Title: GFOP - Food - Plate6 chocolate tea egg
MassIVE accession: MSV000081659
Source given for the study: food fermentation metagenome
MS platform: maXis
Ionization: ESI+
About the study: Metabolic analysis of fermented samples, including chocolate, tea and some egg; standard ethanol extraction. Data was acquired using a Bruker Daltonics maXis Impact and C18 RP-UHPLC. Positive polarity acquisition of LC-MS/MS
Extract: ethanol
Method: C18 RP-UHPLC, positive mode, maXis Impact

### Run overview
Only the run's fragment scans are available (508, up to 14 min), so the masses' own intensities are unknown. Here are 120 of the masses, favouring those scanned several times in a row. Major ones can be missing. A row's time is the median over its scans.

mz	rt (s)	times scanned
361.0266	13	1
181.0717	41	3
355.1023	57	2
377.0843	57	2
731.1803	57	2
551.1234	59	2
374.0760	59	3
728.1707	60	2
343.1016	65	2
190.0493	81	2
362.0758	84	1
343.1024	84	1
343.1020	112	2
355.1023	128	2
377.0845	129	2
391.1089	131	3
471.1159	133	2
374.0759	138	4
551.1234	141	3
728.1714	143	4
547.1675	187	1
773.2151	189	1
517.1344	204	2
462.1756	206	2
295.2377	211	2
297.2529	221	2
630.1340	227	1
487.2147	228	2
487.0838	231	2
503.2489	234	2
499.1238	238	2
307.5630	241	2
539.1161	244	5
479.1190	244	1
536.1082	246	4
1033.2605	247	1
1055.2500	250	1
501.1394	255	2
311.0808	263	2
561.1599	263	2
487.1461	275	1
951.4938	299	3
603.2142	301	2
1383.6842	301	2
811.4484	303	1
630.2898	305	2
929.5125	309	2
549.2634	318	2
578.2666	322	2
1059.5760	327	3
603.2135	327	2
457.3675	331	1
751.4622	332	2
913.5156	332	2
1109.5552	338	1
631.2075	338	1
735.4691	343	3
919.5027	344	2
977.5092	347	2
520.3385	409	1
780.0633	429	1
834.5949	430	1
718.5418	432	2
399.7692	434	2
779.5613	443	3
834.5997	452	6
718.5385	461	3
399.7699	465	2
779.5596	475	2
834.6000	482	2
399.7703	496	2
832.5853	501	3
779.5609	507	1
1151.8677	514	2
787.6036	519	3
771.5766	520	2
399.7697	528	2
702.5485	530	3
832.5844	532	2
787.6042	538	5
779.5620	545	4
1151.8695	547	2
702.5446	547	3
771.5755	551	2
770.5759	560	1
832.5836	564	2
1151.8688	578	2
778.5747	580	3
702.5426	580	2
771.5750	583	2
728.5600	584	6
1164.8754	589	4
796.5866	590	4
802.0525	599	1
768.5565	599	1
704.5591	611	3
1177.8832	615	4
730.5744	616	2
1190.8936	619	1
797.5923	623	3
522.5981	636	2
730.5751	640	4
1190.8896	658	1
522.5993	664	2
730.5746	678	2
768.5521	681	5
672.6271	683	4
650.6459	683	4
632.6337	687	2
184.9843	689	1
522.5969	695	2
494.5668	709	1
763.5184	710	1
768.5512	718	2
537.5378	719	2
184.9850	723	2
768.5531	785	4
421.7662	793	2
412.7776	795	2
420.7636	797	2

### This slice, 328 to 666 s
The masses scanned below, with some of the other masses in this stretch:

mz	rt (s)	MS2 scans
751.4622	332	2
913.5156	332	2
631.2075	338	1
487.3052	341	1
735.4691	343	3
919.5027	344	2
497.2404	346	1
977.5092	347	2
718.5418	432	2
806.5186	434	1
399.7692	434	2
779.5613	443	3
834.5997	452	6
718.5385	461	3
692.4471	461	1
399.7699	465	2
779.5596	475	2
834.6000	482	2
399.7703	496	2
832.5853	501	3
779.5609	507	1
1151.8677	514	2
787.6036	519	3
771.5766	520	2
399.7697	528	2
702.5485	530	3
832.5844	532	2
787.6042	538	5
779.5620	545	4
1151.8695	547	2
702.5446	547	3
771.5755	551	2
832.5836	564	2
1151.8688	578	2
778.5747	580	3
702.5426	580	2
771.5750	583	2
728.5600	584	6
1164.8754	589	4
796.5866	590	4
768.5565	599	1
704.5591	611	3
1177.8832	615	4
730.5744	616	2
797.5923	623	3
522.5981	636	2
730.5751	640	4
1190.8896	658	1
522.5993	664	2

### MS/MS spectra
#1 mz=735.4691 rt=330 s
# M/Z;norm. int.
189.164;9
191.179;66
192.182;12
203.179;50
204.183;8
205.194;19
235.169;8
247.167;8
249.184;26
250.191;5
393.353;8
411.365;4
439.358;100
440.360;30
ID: Composition C41H67O11+; not identified further. Estimated probability 1.00. Likely class: Prenol lipids.
Peak assignments: 191.179 = C14H23+; 203.179 = C15H23+; 205.194 = C15H25+; 235.169 = C15H23O2+; 249.184 = C16H25O2+

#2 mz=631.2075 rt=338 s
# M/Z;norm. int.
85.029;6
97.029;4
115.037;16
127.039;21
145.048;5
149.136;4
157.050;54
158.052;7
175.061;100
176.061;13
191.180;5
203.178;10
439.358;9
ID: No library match. Formula: undetermined. By mass alone: 157.050 C8H5N4+, 85.029 C4H5O2+.

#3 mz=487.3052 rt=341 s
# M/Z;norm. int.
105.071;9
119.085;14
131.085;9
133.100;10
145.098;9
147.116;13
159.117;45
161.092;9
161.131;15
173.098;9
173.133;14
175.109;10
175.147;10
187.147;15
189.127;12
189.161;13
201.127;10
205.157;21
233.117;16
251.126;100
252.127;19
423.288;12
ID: Ion C29H43O6+, likely [M+H]+ of C29H42O6; structure open. Estimated probability 0.71.
Peak assignments: 119.085 = C9H11+; 131.085 = C10H11+; 133.100 = C10H13+; 147.116 = C11H15+; 159.117 = C12H15+; 161.131 = C12H17+; 175.147 = C13H19+; 187.147 = C14H19+; 189.127 = C13H17O+; 201.127 = C14H17O+; 205.157 = C14H21O+; 233.117 = C14H17O3+; 251.126 = C14H19O4+; 423.288 = C28H39O3+ loss of CH2O2 + H2O

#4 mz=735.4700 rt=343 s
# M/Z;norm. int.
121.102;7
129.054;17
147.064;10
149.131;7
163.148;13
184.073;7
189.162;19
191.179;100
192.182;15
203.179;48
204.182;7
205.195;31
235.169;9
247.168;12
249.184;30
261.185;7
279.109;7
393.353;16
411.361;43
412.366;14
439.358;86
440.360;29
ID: Tentatively beta-Hederin, CC1OC(OC2C(OC3CCC4(C)C(CCC5(C)C4CC=C4C6CC(C)(C)CCC6(C(=O)O)CCC45C)C3(C)C)OCC(O)C2O)C(O)C(O)C1O or a related isomer (C41H66O11, [M+H]+). Estimated probability 0.51.
Ranked candidates for C41H66O11 [M+H]+: beta-Hederin, CC1OC(OC2C(OC3CCC4(C)C(CCC5(C)C4CC=C4C6CC(C)(C)CCC6(C(=O)O)CCC45C)C3(C)C)OCC(O)C2O)C(O)C(O)C1O, p=0.22; CC1OC(OC2C(O)COC(OC3CCC4(C)C(CCC5(C)C4CC=C4C6CC(C)(C)CCC6(C(=O)O)CCC45C)C3(C)C)C2O)C(O)C(O)C1O, p=0.03; something else, p=0.75
Peak assignments: 129.054 = C6H9O3+; 147.064 = C6H11O4+; 149.131 = C11H17+; 163.148 = C12H19+; 189.162 = C14H21+; 191.179 = C14H23+; 203.179 = C15H23+; 235.169 = C15H23O2+; 247.168 = C16H23O2+; 249.184 = C16H25O2+; 411.361 = C29H47O+

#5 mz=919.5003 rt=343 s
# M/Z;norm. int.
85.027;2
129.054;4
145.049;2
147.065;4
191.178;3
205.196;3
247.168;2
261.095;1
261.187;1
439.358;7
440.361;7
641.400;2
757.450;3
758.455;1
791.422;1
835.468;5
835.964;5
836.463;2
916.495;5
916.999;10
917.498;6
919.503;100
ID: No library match. Formula: undetermined. By mass alone: 147.065 C6H11O4+.

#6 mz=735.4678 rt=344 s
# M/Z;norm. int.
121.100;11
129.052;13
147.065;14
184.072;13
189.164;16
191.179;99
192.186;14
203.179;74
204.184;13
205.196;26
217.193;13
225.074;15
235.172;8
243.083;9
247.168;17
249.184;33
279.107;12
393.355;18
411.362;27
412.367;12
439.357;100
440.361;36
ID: Tentatively beta-Hederin, CC1OC(OC2C(OC3CCC4(C)C(CCC5(C)C4CC=C4C6CC(C)(C)CCC6(C(=O)O)CCC45C)C3(C)C)OCC(O)C2O)C(O)C(O)C1O or a related isomer (C41H66O11, [M+H]+). Estimated probability 0.51.
Ranked candidates for C41H66O11 [M+H]+: beta-Hederin, CC1OC(OC2C(OC3CCC4(C)C(CCC5(C)C4CC=C4C6CC(C)(C)CCC6(C(=O)O)CCC45C)C3(C)C)OCC(O)C2O)C(O)C(O)C1O, p=0.22; CC1OC(OC2C(O)COC(OC3CCC4(C)C(CCC5(C)C4CC=C4C6CC(C)(C)CCC6(C(=O)O)CCC45C)C3(C)C)C2O)C(O)C(O)C1O, p=0.03; something else, p=0.75
Peak assignments: 121.100 = C9H13+; 147.065 = C6H11O4+; 189.164 = C14H21+; 191.179 = C14H23+; 203.179 = C15H23+; 225.074 = C11H13O5+; 247.168 = C16H23O2+; 249.184 = C16H25O2+; 279.107 = C11H19O8+; 411.362 = C29H47O+; 439.357 = C30H47O2+

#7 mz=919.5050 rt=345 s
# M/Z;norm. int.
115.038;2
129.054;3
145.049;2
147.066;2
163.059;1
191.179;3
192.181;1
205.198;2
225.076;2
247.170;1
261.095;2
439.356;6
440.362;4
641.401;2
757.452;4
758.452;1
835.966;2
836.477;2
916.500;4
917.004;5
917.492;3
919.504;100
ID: Ion C47H76NaO16+, likely [M+Na]+ of C47H76O16; structure open.

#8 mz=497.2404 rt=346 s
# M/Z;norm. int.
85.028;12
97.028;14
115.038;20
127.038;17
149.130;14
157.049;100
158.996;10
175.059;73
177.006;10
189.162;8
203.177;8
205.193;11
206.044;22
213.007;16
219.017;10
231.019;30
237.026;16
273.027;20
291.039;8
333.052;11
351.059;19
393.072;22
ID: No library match. Formula: undetermined. By mass alone: 115.038 C5H7O3+, 97.028 C5H5O2+, 85.028 C4H5O2+.

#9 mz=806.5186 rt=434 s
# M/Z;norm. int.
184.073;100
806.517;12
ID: Ion formula probably C41H77NO12P+. Estimated probability 0.64.
Ranked candidates for C41H77NO12P [M]+: CCCCCCCCCCCCCCCC(=O)OCC(COP(=O)(O)OCC[N+](C)(C)C)OC(=O)CCCC(C=CC1COC(C)(C)O1)OC1CCCCO1, p=0.23; something else, p=0.77
Peak assignments: 184.073 = C5H15NO4P+; 806.517 = precursor

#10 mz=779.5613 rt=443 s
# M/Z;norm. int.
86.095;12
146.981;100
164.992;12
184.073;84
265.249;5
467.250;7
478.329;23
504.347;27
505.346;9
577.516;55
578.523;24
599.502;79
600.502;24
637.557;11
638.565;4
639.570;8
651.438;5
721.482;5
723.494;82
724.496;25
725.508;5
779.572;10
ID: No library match. Formula: undetermined. Losses from the precursor: C4H8 to 723.494. By mass alone: 86.095 C5H12N+.

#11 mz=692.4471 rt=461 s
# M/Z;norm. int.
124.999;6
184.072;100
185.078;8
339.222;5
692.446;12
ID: Ion formula probably C35H67NO10P+.
Peak assignments: 124.999 = C2H6O4P+; 184.072 = C5H15NO4P+; 692.446 = precursor

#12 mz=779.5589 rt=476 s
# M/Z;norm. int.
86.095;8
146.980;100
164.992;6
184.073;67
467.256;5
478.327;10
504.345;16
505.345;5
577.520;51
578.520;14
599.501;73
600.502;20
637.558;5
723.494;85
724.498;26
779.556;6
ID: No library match. Formula: undetermined. Losses from the precursor: C4H8 to 723.494. By mass alone: 86.095 C5H12N+.

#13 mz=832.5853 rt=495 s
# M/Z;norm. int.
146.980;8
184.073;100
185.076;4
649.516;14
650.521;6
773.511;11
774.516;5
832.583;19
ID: Ion formula probably C46H84NNaO8P+. Estimated probability 0.61.

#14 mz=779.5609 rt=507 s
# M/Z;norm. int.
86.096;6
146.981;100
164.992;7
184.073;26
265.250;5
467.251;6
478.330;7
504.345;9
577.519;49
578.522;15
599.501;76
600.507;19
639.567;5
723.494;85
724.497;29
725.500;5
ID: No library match. Formula: undetermined. Losses from the precursor: C4H8 to 723.494. By mass alone: 86.096 C5H12N+.

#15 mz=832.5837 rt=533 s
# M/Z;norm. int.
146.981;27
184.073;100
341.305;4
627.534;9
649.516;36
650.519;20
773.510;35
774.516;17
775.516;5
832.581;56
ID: Ion formula probably C46H84NNaO8P+. Estimated probability 0.61. Likely class: Glycerophospholipids.
Peak assignments: 146.981 = C2H5NaO4P+; 341.305 = C21H41O3+; 627.534 = C41H71O4+; 773.510 = C43H75NaO8P+ loss of C3H9N; 832.581 = precursor

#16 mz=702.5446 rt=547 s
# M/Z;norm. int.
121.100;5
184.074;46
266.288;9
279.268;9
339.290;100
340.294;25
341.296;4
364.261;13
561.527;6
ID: Composition C39H77NO7P+; not identified further. Estimated probability 1.00.
Peak assignments: 121.100 = C9H13+; 279.268 = C19H35O+; 339.290 = C24H37N+•; 364.261 = C25H34NO+

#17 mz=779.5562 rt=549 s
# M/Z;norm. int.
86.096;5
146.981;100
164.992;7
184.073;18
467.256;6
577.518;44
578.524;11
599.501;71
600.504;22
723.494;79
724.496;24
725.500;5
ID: Ion formula probably C43H81NaO8P+. Another ion of the same compound would help confirm this. Estimated probability 0.86.
Peak assignments: 146.981 = C2H5NaO4P+; 164.992 = C2H7NaO5P+; 577.518 = C37H69O4+; 723.494 = C39H73NaO8P+ loss of C4H8

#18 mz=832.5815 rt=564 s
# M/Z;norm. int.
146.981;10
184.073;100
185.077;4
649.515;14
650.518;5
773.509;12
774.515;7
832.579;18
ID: Ion formula probably C46H84NNaO8P+. Estimated probability 0.61.
Peak assignments: 146.981 = C2H5NaO4P+; 773.509 = C43H75NaO8P+ loss of C3H9N; 832.579 = precursor

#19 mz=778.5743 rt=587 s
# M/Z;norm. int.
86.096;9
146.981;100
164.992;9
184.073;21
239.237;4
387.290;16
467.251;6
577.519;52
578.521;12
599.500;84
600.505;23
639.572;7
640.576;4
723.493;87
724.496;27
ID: Ion formula probably C45H81NO7P+. A better scan would help confirm this.

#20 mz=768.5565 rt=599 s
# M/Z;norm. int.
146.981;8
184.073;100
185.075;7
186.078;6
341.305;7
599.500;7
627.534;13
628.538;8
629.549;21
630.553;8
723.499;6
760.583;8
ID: Ion formula probably C43H79NO8P+. Estimated probability 0.87. Likely class: Glycerophospholipids.
Peak assignments: 184.073 = C5H15NO4P+; 341.305 = C21H41O3+; 599.500 = C39H67O4+; 627.534 = C41H71O4+; 628.538 = C37H75NO4P+; 629.549 = C41H73O4+

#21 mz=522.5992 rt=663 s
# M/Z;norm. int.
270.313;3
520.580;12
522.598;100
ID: Composition C36H76N+; not identified further. A better scan would help confirm this.

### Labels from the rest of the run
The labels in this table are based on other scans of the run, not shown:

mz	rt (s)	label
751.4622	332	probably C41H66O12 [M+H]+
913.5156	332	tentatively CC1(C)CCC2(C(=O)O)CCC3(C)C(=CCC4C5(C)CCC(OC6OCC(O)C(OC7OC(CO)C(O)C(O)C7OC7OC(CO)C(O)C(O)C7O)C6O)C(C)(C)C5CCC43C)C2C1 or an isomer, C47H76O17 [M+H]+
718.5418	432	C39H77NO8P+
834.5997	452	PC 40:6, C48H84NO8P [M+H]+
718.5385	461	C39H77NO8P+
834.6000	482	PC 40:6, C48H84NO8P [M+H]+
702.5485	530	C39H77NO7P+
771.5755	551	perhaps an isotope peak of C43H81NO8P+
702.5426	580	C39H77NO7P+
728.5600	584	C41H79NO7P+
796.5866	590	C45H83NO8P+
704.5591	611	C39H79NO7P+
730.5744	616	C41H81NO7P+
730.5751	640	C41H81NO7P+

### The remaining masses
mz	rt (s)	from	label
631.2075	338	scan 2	unknown
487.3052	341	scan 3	probably C29H42O6 [M+H]+
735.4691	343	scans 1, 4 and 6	tentatively beta-Hederin or an isomer, C41H66O11 [M+H]+
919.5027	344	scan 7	probably C47H76O16 [M+Na]+
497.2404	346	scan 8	unknown
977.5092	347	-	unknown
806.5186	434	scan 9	tentatively C41H77NO12P+
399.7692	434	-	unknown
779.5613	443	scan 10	unknown
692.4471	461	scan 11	tentatively C35H67NO10P+
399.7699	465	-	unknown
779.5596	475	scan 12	unknown
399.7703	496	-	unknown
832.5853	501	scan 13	tentatively C46H84NNaO8P+
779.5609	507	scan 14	unknown
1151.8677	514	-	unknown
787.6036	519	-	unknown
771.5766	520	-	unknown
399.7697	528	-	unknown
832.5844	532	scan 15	tentatively C46H84NNaO8P+
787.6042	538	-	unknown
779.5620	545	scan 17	tentatively C43H81NaO8P+
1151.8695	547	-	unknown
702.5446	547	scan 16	C39H77NO7P+
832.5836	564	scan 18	tentatively C46H84NNaO8P+
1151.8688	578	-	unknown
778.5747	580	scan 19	tentatively C45H81NO7P+
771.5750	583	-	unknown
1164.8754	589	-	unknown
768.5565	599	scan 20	tentatively C43H79NO8P+
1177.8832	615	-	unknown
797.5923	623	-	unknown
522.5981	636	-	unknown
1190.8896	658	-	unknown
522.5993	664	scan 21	probably C36H76N+